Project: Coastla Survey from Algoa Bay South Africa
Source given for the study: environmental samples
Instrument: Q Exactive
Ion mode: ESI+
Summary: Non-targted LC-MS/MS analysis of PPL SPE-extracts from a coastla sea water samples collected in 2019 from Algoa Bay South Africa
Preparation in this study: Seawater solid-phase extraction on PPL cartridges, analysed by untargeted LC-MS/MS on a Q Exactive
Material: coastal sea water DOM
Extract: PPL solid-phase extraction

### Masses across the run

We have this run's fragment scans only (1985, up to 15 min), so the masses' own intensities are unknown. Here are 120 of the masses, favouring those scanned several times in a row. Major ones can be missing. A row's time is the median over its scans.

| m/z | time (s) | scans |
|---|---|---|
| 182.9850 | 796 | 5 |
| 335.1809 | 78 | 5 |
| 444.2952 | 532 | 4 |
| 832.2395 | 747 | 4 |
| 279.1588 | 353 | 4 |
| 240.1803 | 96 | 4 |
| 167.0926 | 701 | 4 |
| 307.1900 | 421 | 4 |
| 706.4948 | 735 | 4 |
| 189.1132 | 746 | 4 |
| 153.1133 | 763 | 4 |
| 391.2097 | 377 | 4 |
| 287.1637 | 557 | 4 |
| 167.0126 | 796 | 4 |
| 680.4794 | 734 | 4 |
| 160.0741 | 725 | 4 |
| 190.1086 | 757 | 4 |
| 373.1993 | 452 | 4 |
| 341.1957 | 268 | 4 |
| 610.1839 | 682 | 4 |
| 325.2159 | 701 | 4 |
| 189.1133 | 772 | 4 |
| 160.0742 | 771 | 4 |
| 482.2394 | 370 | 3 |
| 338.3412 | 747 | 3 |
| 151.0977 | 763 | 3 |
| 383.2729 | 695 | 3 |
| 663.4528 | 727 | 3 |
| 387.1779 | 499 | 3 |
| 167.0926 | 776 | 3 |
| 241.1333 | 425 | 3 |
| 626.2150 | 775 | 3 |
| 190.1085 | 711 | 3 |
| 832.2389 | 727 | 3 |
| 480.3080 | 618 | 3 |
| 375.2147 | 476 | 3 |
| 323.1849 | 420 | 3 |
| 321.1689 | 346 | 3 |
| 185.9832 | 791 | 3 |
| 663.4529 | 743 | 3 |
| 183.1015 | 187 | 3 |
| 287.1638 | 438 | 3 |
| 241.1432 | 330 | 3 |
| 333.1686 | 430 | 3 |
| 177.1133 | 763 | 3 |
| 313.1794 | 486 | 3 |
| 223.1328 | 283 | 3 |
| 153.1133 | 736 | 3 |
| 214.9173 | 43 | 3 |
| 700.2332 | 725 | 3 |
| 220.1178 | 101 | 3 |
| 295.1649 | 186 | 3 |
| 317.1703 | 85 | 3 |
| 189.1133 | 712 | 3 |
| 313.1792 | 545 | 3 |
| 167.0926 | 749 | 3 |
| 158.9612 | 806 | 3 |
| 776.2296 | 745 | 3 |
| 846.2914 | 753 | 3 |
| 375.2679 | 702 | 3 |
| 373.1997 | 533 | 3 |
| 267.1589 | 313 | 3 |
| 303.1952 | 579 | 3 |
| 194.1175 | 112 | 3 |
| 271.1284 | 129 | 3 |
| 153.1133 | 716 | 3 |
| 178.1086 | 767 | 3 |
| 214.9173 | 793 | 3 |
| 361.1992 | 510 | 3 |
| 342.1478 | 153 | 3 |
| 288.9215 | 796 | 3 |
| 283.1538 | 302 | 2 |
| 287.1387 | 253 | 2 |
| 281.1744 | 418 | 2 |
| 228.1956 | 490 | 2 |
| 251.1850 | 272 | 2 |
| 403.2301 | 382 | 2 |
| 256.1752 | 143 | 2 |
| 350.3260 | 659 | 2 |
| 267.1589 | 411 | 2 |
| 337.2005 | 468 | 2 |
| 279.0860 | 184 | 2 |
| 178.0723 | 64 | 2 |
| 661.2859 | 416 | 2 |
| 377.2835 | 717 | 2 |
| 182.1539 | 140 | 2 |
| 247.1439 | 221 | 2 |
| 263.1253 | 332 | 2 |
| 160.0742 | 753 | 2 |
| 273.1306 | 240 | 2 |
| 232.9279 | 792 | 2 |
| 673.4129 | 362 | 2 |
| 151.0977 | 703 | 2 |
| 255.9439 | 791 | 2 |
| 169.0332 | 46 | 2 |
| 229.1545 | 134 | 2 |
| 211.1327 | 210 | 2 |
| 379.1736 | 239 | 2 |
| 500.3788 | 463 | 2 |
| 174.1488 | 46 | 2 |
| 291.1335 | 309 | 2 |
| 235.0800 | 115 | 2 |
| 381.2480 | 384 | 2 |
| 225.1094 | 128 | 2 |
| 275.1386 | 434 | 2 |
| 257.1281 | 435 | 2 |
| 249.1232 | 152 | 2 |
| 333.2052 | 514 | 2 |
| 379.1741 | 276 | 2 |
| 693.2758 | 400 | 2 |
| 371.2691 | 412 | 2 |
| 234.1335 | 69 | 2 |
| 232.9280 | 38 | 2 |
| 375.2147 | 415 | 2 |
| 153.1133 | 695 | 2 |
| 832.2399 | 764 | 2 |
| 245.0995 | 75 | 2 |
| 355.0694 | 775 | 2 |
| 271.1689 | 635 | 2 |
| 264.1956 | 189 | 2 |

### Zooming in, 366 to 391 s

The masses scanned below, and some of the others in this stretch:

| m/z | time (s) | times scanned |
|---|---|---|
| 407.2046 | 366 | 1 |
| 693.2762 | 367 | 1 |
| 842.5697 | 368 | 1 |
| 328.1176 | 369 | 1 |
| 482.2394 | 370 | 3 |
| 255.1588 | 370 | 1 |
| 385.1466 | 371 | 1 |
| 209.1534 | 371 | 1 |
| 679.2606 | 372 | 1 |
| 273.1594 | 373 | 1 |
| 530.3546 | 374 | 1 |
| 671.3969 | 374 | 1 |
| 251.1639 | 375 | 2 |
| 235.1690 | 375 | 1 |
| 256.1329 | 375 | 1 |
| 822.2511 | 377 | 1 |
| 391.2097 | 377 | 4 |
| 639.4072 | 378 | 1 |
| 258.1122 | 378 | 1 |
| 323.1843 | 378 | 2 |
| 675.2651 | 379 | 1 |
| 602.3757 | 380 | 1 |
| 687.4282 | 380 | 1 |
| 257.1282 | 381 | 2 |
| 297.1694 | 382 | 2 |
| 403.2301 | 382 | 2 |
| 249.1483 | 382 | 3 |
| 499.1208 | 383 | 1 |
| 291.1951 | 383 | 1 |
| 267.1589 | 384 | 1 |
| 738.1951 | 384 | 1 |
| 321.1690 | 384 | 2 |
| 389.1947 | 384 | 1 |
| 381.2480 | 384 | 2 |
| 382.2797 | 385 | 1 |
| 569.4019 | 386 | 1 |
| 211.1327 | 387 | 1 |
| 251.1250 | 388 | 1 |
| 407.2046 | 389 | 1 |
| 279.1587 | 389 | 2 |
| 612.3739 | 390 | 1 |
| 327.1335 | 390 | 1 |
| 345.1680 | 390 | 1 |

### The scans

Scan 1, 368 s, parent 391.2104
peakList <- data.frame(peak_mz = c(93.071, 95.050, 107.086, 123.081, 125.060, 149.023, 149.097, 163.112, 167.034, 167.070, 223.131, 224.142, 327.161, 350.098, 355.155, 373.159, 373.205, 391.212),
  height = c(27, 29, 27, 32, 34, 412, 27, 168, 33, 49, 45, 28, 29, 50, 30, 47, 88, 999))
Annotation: Best ion formula, uncertain: C22H31O6+.
Annotated peaks:
  m/z 93.071 C7H9+
  m/z 95.050 C6H7O+
  m/z 107.086 C8H11+
  m/z 123.081 C8H11O+
  m/z 125.060 C7H9O2+
  m/z 149.023 C8H5O3+
  m/z 149.097 C10H13O+
  m/z 163.112 C11H15O+
  m/z 167.034 C8H7O4+
  m/z 167.070 C9H11O3+
  m/z 391.212 precursor

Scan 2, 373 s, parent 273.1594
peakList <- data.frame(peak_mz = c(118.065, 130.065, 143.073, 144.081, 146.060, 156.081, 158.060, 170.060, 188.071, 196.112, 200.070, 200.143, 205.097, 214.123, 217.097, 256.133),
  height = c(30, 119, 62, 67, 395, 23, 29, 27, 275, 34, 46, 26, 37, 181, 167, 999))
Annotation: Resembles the [M+H]+ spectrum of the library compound (O=C(O)CNCc1c[nH]c2ccccc12, m/z 205.0972); the precursor differs by +C5H8. (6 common, 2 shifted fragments) That gives C16H20N2O2 ([M+H]+). The scaffold is a hypothesis.
Annotated peaks:
  m/z 118.065 C8H8N+
  m/z 130.065 C9H8N+
  m/z 144.081 C10H10N+
  m/z 146.060 C9H8NO+
  m/z 170.060 C11H8NO+
  m/z 188.071 C11H10NO2+ (C5H11N lost)
  m/z 200.143 C14H18N+ (C2H3NO2 lost)
  m/z 205.097 C11H13N2O2+ (C5H8 lost)
  m/z 214.123 C14H16NO+ (C2H5NO lost)
  m/z 256.133 C16H18NO2+ (NH3 lost)

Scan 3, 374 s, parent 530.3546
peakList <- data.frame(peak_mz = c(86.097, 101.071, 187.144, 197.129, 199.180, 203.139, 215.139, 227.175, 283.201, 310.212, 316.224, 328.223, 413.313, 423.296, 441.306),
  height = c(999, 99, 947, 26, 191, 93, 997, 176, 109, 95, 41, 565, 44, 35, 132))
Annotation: Likely formula C25H47N5O7 ([M+H]+, ion C25H48N5O7+). Likely class: Carboxylic acids and derivatives.
Annotated peaks:
  m/z 86.097 C5H12N+
  m/z 101.071 C4H9N2O+
  m/z 187.144 C9H19N2O2+
  m/z 199.180 C11H23N2O+
  m/z 203.139 C9H19N2O3+
  m/z 215.139 C10H19N2O3+
  m/z 227.175 C12H23N2O2+
  m/z 283.201 C15H27N2O3+
  m/z 310.212 C16H28N3O3+
  m/z 316.224 C15H30N3O4+
  m/z 328.223 C16H30N3O4+
  m/z 413.313 C21H41N4O4+

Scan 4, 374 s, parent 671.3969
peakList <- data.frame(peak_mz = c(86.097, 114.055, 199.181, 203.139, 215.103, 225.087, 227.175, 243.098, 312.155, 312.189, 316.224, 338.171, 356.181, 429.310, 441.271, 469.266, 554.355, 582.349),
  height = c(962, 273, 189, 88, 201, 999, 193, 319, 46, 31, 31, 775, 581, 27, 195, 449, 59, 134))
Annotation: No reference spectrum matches. No confident formula. Small ions: 114.055 C5H8NO2+, 86.097 C5H12N+. Possible markers: 86.097 (leucine or isoleucine immonium).

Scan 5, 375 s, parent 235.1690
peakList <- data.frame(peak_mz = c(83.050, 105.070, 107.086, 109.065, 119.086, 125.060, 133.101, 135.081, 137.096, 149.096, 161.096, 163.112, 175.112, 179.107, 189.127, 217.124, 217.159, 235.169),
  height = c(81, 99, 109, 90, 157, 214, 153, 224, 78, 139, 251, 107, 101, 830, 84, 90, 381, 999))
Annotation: Likely formula C15H22O2 ([M+H]+, ion C15H23O2+).
Annotated peaks:
  m/z 83.050 C5H7O+
  m/z 105.070 C8H9+
  m/z 107.086 C8H11+
  m/z 109.065 C7H9O+
  m/z 119.086 C9H11+
  m/z 125.060 C7H9O2+
  m/z 133.101 C10H13+
  m/z 135.081 C9H11O+
  m/z 137.096 C9H13O+ (C6H10O lost)
  m/z 149.096 C10H13O+ (C5H10O lost)
  m/z 161.096 C11H13O+ (C4H10O lost)
  m/z 163.112 C11H15O+ (C4H8O lost)
  m/z 175.112 C12H15O+ (C3H8O lost)
  m/z 179.107 C11H15O2+ (C4H8 lost)
  m/z 189.127 C13H17O+ (C2H6O lost)
  m/z 217.159 C15H21O+ (H2O lost)
  m/z 235.169 precursor

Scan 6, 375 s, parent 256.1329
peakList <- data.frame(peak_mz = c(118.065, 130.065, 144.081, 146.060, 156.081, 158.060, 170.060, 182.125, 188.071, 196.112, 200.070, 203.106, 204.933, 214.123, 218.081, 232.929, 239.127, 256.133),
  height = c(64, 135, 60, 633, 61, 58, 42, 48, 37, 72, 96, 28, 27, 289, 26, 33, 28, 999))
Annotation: Appears at about the same time as scan 2, and together they fit one molecule, C16H20N2O2, as [M+H]+ there and [M+H-NH3]+ here. So this ion is probably C16H18NO2+.
Annotated peaks:
  m/z 118.065 C8H8N+
  m/z 130.065 C9H8N+
  m/z 144.081 C10H10N+
  m/z 146.060 C9H8NO+
  m/z 156.081 C11H10N+
  m/z 158.060 C10H8NO+ (C6H10O lost)
  m/z 170.060 C11H8NO+ (C5H10O lost)
  m/z 188.071 C11H10NO2+ (C5H8 lost)
  m/z 196.112 C14H14N+ (C2H4O2 lost)
  m/z 200.070 C12H10NO2+ (C4H8 lost)
  m/z 203.106 C13H15O2+ (C3H3N lost)
  m/z 214.123 C14H16NO+ (C2H2O lost)
  m/z 256.133 precursor

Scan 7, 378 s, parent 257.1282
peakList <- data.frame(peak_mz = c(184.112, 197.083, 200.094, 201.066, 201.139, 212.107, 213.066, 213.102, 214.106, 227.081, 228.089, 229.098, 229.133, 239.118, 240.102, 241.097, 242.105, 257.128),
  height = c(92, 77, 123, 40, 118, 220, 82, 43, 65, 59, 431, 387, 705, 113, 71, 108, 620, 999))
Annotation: Composition C15H17N2O2+; not identified further.
Annotated peaks:
  m/z 184.112 C13H14N+ (C2H3NO2 lost)
  m/z 197.083 C13H11NO+•
  m/z 200.094 C12H12N2O+•
  m/z 201.066 C11H9N2O2+ (C4H8 lost)
  m/z 201.139 C13H17N2+ (C2O2 lost)
  m/z 212.107 C14H14NO+ (CH3NO lost)
  m/z 213.066 C12H9N2O2+ (C3H8 lost)
  m/z 227.081 C13H11N2O2+ (C2H6 lost)
  m/z 229.098 C13H13N2O2+ (C2H4 lost)
  m/z 229.133 C14H17N2O+ (CO lost)
  m/z 239.118 C15H15N2O+ (H2O lost)
  m/z 240.102 C15H14NO2+ (NH3 lost)
  m/z 241.097 C14H13N2O2+ (CH4 lost)
  m/z 242.105 C14H14N2O2+•
  m/z 257.128 precursor

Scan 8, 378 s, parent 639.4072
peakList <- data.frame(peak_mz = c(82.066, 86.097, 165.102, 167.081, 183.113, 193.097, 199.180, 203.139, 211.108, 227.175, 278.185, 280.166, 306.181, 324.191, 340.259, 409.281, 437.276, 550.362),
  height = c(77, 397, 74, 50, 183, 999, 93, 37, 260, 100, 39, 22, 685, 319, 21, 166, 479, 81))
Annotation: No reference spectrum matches. Tentative formulas, best first: C31H55N6O8+ 0.10. Small ions: 165.102 C9H13N2O+, 86.097 C5H12N+, 82.066 C5H8N+. Possible markers: 86.097 (leucine or isoleucine immonium).

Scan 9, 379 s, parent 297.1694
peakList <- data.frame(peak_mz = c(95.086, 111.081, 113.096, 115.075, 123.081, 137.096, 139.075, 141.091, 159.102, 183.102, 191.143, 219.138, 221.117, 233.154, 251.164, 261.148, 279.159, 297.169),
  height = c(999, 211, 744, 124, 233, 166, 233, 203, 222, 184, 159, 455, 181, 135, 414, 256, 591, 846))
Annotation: Composition C16H25O5+; not identified further.
Annotated peaks:
  m/z 95.086 C7H11+
  m/z 111.081 C7H11O+
  m/z 113.096 C7H13O+
  m/z 115.075 C6H11O2+
  m/z 123.081 C8H11O+
  m/z 137.096 C9H13O+
  m/z 139.075 C8H11O2+
  m/z 141.091 C8H13O2+
  m/z 159.102 C8H15O3+
  m/z 183.102 C10H15O3+
  m/z 191.143 C13H19O+
  m/z 219.138 C14H19O2+ (C2H6O3 lost)
  m/z 221.117 C13H17O3+ (C3H8O2 lost)
  m/z 233.154 C15H21O2+ (CH2O2 + H2O lost)
  m/z 251.164 C15H23O3+ (CH2O2 lost)
  m/z 261.148 C16H21O3+ (2 H2O lost)
  m/z 279.159 C16H23O4+ (H2O lost)
  m/z 297.169 precursor

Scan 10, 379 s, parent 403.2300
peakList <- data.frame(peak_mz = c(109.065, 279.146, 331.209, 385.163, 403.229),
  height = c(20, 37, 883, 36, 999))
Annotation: Likely formula C18H36O8 ([M+Na]+, ion C18H36NaO8+). Likely class: Carboxylic acids and derivatives.
Ranked candidates for C18H36O8 [M+Na]+:
  CCC(C)COCCOCCOCCOCCOCCOCCC(=O)O 27%
  CCCCCOCCOCCOCCOCCOCCOCCC(=O)O 22%
  CC(O)COC(C)COC(C)COC(C)COC(C)COCCC(=O)O 5%
  none of these 46%
Annotated peaks:
  m/z 331.209 C15H32NaO6+ (C3H4O2 lost)
  m/z 403.229 precursor

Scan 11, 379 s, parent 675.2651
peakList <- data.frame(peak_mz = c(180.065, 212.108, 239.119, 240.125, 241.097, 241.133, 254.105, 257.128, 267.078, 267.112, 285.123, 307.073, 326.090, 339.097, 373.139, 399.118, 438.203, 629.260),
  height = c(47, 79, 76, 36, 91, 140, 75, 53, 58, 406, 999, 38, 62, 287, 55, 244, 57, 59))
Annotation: Likely formula C35H38N4O10 ([M+H]+, ion C35H39N4O10+). Likely class: Tetrapyrroles and derivatives.
Annotated peaks:
  m/z 180.065 C9H10NO3+
  m/z 212.108 C14H14NO+
  m/z 239.119 C15H15N2O+
  m/z 241.097 C14H13N2O2+
  m/z 241.133 C15H17N2O+
  m/z 257.128 C15H17N2O2+
  m/z 267.078 C15H11N2O3+
  m/z 267.112 C16H15N2O2+
  m/z 285.123 C16H17N2O3+
  m/z 339.097 C15H17NO8+•
  m/z 373.139 C19H21N2O6+
  m/z 399.118 C20H19N2O7+
  m/z 438.203 C24H28N3O5+
  m/z 629.260 C34H37N4O8+ (CH2O2 lost)

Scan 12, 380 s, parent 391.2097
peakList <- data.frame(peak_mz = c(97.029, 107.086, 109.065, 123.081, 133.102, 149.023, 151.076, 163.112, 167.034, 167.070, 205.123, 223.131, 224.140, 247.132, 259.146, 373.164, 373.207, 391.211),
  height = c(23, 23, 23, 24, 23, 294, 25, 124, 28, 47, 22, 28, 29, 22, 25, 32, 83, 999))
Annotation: Best ion formula, uncertain: C22H31O6+.
Annotated peaks:
  m/z 97.029 C5H5O2+
  m/z 107.086 C8H11+
  m/z 109.065 C7H9O+
  m/z 123.081 C8H11O+
  m/z 133.102 C10H13+
  m/z 149.023 C8H5O3+
  m/z 151.076 C9H11O2+
  m/z 163.112 C11H15O+
  m/z 167.034 C8H7O4+
  m/z 167.070 C9H11O3+
  m/z 205.123 C13H17O2+
  m/z 391.211 precursor

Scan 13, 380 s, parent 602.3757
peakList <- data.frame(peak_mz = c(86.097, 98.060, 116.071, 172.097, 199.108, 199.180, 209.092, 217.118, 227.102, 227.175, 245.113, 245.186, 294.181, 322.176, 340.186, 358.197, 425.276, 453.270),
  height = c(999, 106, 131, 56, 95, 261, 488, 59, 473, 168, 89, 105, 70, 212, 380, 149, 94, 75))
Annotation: Likely formula C28H51N5O9 ([M+H]+, ion C28H52N5O9+). Likely class: Carboxylic acids and derivatives.
Annotated peaks:
  m/z 86.097 C5H12N+
  m/z 98.060 C5H8NO+
  m/z 116.071 C5H10NO2+
  m/z 172.097 C8H14NO3+
  m/z 199.108 C9H15N2O3+
  m/z 199.180 C11H23N2O+
  m/z 209.092 C10H13N2O3+
  m/z 217.118 C9H17N2O4+
  m/z 227.102 C10H15N2O4+
  m/z 227.175 C12H23N2O2+
  m/z 245.113 C10H17N2O5+
  m/z 245.186 C12H25N2O3+
  m/z 294.181 C15H24N3O3+
  m/z 322.176 C16H24N3O4+
  m/z 340.186 C16H26N3O5+
  m/z 358.197 C16H28N3O6+
  m/z 453.270 C22H37N4O6+

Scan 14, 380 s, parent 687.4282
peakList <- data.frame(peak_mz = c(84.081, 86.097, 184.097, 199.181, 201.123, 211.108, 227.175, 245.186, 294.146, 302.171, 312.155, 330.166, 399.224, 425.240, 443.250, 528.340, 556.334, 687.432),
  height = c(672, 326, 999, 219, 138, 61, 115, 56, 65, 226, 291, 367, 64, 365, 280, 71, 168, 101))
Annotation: Likely formula C32H58N6O10 ([M+H]+, ion C32H59N6O10+). Likely class: Carboxylic acids and derivatives.
Annotated peaks:
  m/z 84.081 C5H10N+
  m/z 86.097 C5H12N+
  m/z 184.097 C9H14NO3+
  m/z 199.181 C11H23N2O+
  m/z 201.123 C9H17N2O3+
  m/z 211.108 C10H15N2O3+
  m/z 227.175 C12H23N2O2+
  m/z 245.186 C12H25N2O3+
  m/z 294.146 C14H20N3O4+
  m/z 302.171 C13H24N3O5+
  m/z 312.155 C14H22N3O5+
  m/z 330.166 C14H24N3O6+
  m/z 443.250 C20H35N4O7+
  m/z 528.340 C25H46N5O7+
  m/z 556.334 C26H46N5O8+
  m/z 687.432 precursor

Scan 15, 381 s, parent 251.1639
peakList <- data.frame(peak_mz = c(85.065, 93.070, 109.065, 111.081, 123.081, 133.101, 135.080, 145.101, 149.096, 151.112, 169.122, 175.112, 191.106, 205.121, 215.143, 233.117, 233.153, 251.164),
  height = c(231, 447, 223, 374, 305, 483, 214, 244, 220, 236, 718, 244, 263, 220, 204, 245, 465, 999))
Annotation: Composition C15H23O3+; not identified further.
Annotated peaks:
  m/z 85.065 C5H9O+
  m/z 93.070 C7H9+
  m/z 109.065 C7H9O+
  m/z 111.081 C7H11O+
  m/z 123.081 C8H11O+
  m/z 133.101 C10H13+
  m/z 135.080 C9H11O+
  m/z 145.101 C11H13+
  m/z 149.096 C10H13O+
  m/z 151.112 C10H15O+
  m/z 169.122 C10H17O2+ (C5H6O lost)
  m/z 175.112 C12H15O+ (C3H8O2 lost)
  m/z 191.106 C12H15O2+ (C3H8O lost)
  m/z 215.143 C15H19O+ (2 H2O lost)
  m/z 233.153 C15H21O2+ (H2O lost)
  m/z 251.164 precursor

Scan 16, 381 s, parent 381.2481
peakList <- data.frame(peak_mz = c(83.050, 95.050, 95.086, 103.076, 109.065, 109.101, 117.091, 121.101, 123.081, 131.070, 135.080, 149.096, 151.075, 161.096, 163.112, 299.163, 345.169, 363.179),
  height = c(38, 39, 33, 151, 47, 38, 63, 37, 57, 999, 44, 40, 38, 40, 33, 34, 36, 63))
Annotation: Comes out with scan 10, and the two masses fit one molecule, C18H36O8, as [M+Na]+ there and [M+H]+ here. The ion is then C18H37O8+.
Annotated peaks:
  m/z 103.076 C5H11O2+
  m/z 109.065 C7H9O+
  m/z 117.091 C6H13O2+
  m/z 123.081 C8H11O+
  m/z 131.070 C6H11O3+
  m/z 135.080 C9H11O+
  m/z 161.096 C11H13O+

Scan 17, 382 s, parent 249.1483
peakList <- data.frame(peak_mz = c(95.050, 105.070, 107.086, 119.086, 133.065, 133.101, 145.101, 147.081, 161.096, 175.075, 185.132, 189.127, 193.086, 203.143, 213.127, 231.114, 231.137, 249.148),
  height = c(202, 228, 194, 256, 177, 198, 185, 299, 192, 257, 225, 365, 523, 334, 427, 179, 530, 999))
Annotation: Likely formula C15H20O3 ([M+H]+, ion C15H21O3+).
Annotated peaks:
  m/z 95.050 C6H7O+
  m/z 105.070 C8H9+
  m/z 107.086 C8H11+
  m/z 119.086 C9H11+
  m/z 133.065 C9H9O+
  m/z 133.101 C10H13+
  m/z 145.101 C11H13+
  m/z 147.081 C10H11O+
  m/z 161.096 C11H13O+ (C4H8O2 lost)
  m/z 175.075 C11H11O2+ (C4H10O lost)
  m/z 185.132 C14H17+ (CH2O2 + H2O lost)
  m/z 189.127 C13H17O+ (C2H4O2 lost)
  m/z 193.086 C11H13O3+ (C4H8 lost)
  m/z 203.143 C14H19O+ (CH2O2 lost)
  m/z 213.127 C15H17O+ (2 H2O lost)
  m/z 249.148 precursor

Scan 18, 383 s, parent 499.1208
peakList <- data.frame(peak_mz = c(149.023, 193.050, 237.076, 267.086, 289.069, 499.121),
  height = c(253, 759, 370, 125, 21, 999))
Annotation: Likely formula C23H24O11 ([M+Na]+, ion C23H24NaO11+).
Ranked candidates for C23H24O11 [M+Na]+:
  O=C(OCCO)c1ccc(C(=O)OCCOC(=O)c2ccc(C(=O)OCC(O)CO)cc2)cc1 (in silico) 7%
  O=C(OCCO)c1ccccc1C(=O)OCCOC(=O)c1ccccc1C(=O)OCC(O)CO (in silico) 7%
  none of these 86%
Annotated peaks:
  m/z 149.023 C8H5O3+
  m/z 193.050 C10H9O4+
  m/z 237.076 C12H13O5+
  m/z 267.086 C13H15O6+
  m/z 499.121 precursor

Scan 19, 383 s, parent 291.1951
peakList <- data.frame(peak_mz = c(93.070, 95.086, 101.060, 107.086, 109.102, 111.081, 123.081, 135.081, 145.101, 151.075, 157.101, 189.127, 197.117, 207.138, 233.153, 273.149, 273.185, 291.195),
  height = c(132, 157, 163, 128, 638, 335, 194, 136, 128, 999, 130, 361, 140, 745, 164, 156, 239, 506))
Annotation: Composition C18H27O3+; not identified further.
Annotated peaks:
  m/z 93.070 C7H9+
  m/z 95.086 C7H11+
  m/z 101.060 C5H9O2+
  m/z 107.086 C8H11+
  m/z 109.102 C8H13+
  m/z 111.081 C7H11O+
  m/z 123.081 C8H11O+
  m/z 135.081 C9H11O+
  m/z 145.101 C11H13+
  m/z 151.075 C9H11O2+
  m/z 157.101 C12H13+
  m/z 189.127 C13H17O+
  m/z 197.117 C11H17O3+ (C7H10 lost)
  m/z 207.138 C13H19O2+ (C5H8O lost)
  m/z 233.153 C15H21O2+ (C3H6O lost)
  m/z 273.185 C18H25O2+ (H2O lost)
  m/z 291.195 precursor

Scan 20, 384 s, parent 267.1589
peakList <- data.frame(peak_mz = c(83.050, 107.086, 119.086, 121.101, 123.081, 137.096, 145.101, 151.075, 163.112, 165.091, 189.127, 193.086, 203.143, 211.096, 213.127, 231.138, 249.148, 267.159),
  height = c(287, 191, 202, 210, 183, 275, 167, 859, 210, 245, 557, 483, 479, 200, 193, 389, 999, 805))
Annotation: Level 3: related to the [M+H]+ ion of parthenolide, C=C1C(=O)OC2C1CCC(C)=CCCC1(C)OC21, with +H2O (+18.0106 Da). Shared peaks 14, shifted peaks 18. Ion formula C15H23O4+. The formula is firmer than the structure.
Annotated peaks:
  m/z 107.086 C8H11+
  m/z 119.086 C9H11+
  m/z 121.101 C9H13+
  m/z 123.081 C8H11O+
  m/z 137.096 C9H13O+
  m/z 145.101 C11H13+
  m/z 151.075 C9H11O2+
  m/z 163.112 C11H15O+
  m/z 165.091 C10H13O2+
  m/z 189.127 C13H17O+ (C2H6O3 lost)
  m/z 193.086 C11H13O3+ (C4H10O lost)
  m/z 203.143 C14H19O+ (CH2O2 + H2O lost)
  m/z 213.127 C15H17O+ (3 H2O lost)
  m/z 231.138 C15H19O2+ (2 H2O lost)
  m/z 249.148 C15H21O3+ (H2O lost)
  m/z 267.159 precursor

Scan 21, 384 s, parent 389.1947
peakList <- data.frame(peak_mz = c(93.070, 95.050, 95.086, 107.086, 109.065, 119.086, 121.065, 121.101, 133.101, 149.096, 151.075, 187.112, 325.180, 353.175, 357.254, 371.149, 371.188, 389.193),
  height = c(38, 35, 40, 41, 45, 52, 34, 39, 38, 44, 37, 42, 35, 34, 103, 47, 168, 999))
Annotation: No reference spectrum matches. No confident formula. Precursor loses 2 H2O to 353.175, CH2O2 + H2O to 325.180. Small ions: 149.096 C10H13O+, 133.101 C10H13+, 121.101 C9H13+, 121.065 C8H9O+, 119.086 C9H11+, 109.065 C7H9O+, 107.086 C8H11+, 95.086 C7H11+, 93.070 C7H9+.

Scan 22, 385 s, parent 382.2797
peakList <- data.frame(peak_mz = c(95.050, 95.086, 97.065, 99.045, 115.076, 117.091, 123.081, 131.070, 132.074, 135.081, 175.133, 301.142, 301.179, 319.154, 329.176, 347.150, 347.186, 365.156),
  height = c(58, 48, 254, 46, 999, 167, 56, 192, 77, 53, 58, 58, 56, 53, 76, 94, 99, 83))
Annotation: Likely formula C18H36O7 ([M+NH4]+, ion C18H40NO7+).
Annotated peaks:
  m/z 95.050 C6H7O+
  m/z 95.086 C7H11+
  m/z 97.065 C6H9O+
  m/z 99.045 C5H7O2+
  m/z 115.076 C6H11O2+
  m/z 117.091 C6H13O2+
  m/z 123.081 C8H11O+
  m/z 131.070 C6H11O3+
  m/z 135.081 C9H11O+
  m/z 175.133 C9H19O3+

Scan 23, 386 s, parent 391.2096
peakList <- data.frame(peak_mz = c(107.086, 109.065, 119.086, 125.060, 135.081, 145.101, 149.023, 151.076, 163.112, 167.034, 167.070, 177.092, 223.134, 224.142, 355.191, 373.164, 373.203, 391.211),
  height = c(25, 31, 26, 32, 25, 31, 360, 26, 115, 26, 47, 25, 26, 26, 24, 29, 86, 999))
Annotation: Best ion formula, uncertain: C22H31O6+.
Annotated peaks:
  m/z 107.086 C8H11+
  m/z 109.065 C7H9O+
  m/z 119.086 C9H11+
  m/z 125.060 C7H9O2+
  m/z 135.081 C9H11O+
  m/z 145.101 C11H13+
  m/z 149.023 C8H5O3+
  m/z 151.076 C9H11O2+
  m/z 163.112 C11H15O+
  m/z 167.034 C8H7O4+
  m/z 167.070 C9H11O3+
  m/z 177.092 C11H13O2+
  m/z 223.134 C13H19O3+
  m/z 355.191 C22H27O4+ (2 H2O lost)
  m/z 391.211 precursor

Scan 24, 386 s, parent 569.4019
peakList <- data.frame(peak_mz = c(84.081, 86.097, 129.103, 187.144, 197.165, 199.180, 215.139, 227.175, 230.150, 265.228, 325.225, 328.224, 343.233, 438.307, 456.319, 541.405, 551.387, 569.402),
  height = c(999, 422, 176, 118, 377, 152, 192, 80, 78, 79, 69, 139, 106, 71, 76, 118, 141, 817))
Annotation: Likely formula C28H52N6O6 ([M+H]+, ion C28H53N6O6+).
Annotated peaks:
  m/z 84.081 C5H10N+
  m/z 86.097 C5H12N+
  m/z 129.103 C6H13N2O+
  m/z 187.144 C9H19N2O2+
  m/z 197.165 C11H21N2O+
  m/z 199.180 C11H23N2O+
  m/z 215.139 C10H19N2O3+
  m/z 227.175 C12H23N2O2+
  m/z 230.150 C10H20N3O3+
  m/z 265.228 C16H29N2O+
  m/z 325.225 C16H29N4O3+
  m/z 328.224 C16H30N3O4+
  m/z 343.233 C16H31N4O4+
  m/z 438.307 C22H40N5O4+
  m/z 456.319 C22H42N5O5+
  m/z 569.402 precursor

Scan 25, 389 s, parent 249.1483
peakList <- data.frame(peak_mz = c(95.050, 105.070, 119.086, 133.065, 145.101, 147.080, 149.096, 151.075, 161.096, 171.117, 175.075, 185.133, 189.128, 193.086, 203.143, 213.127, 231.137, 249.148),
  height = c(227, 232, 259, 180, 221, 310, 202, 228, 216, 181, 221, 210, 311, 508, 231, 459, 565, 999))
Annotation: Likely formula C15H20O3 ([M+H]+, ion C15H21O3+).
Annotated peaks:
  m/z 95.050 C6H7O+
  m/z 105.070 C8H9+
  m/z 119.086 C9H11+
  m/z 133.065 C9H9O+
  m/z 145.101 C11H13+
  m/z 147.080 C10H11O+
  m/z 149.096 C10H13O+
  m/z 151.075 C9H11O2+ (C6H10O lost)
  m/z 161.096 C11H13O+ (C4H8O2 lost)
  m/z 171.117 C13H15+ (C2H6O3 lost)
  m/z 175.075 C11H11O2+ (C4H10O lost)
  m/z 185.133 C14H17+ (CH2O2 + H2O lost)
  m/z 189.128 C13H17O+ (C2H4O2 lost)
  m/z 193.086 C11H13O3+ (C4H8 lost)
  m/z 203.143 C14H19O+ (CH2O2 lost)
  m/z 213.127 C15H17O+ (2 H2O lost)
  m/z 231.137 C15H19O2+ (H2O lost)
  m/z 249.148 precursor

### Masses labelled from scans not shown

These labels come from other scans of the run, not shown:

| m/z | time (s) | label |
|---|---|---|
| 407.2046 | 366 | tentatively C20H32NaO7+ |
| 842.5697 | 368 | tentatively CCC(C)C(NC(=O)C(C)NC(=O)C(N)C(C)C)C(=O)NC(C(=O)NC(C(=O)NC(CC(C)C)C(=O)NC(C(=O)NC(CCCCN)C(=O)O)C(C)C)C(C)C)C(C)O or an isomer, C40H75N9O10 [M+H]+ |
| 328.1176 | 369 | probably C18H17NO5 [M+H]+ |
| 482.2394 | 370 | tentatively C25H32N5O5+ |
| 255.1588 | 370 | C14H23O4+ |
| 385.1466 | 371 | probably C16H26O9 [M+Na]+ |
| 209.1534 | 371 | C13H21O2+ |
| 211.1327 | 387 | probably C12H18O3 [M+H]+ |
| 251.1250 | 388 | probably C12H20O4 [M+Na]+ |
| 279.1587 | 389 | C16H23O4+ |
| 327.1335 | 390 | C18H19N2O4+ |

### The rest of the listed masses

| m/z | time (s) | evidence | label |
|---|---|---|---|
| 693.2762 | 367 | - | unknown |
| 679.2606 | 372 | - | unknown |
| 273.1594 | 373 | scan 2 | probably C16H20N2O2 [M+H]+ |
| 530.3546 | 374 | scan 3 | probably C25H47N5O7 [M+H]+ |
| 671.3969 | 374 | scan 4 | unknown |
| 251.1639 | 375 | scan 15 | C15H23O3+ |
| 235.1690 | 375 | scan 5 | probably C15H22O2 [M+H]+ |
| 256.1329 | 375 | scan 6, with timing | probably [M+H-NH3]+ of the molecule that gives 273.1594 (C16H20N2O2) |
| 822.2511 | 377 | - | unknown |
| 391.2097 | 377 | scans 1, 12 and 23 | tentatively C22H31O6+ |
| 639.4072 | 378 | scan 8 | unknown |
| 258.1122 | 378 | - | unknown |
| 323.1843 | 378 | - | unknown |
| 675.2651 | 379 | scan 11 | probably C35H38N4O10 [M+H]+ |
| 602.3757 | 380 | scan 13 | probably C28H51N5O9 [M+H]+ |
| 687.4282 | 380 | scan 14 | probably C32H58N6O10 [M+H]+ |
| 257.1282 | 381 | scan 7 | C15H17N2O2+ |
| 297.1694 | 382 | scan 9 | C16H25O5+ |
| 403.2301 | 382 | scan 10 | probably C18H36O8 [M+Na]+ |
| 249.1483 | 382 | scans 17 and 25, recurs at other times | probably C15H20O3 [M+H]+ (perhaps background, or a peak's tail) |
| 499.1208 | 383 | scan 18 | probably C23H24O11 [M+Na]+ |
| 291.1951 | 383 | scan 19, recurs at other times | C18H27O3+ (perhaps background, or a peak's tail) |
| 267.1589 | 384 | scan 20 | C15H23O4+ |
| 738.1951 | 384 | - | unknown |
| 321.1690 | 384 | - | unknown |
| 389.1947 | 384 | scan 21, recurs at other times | unknown (perhaps background, or a peak's tail) |
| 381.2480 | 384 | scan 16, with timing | probably [M+H]+ of the molecule that gives 403.2301 (C18H36O8) |
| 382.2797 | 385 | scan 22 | probably C18H36O7 [M+NH4]+ |
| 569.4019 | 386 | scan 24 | probably C28H52N6O6 [M+H]+ |
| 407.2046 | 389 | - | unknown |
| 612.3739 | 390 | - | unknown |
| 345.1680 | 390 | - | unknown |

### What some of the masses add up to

- At 373 s, 2 masses probably come from one molecule, C16H20N2O2: 273.1594 [M+H]+ and 256.1329 [M+H-NH3]+.
- At 382 s, 2 masses probably come from one molecule, C18H36O8: 403.2301 [M+Na]+ and 381.2480 [M+H]+.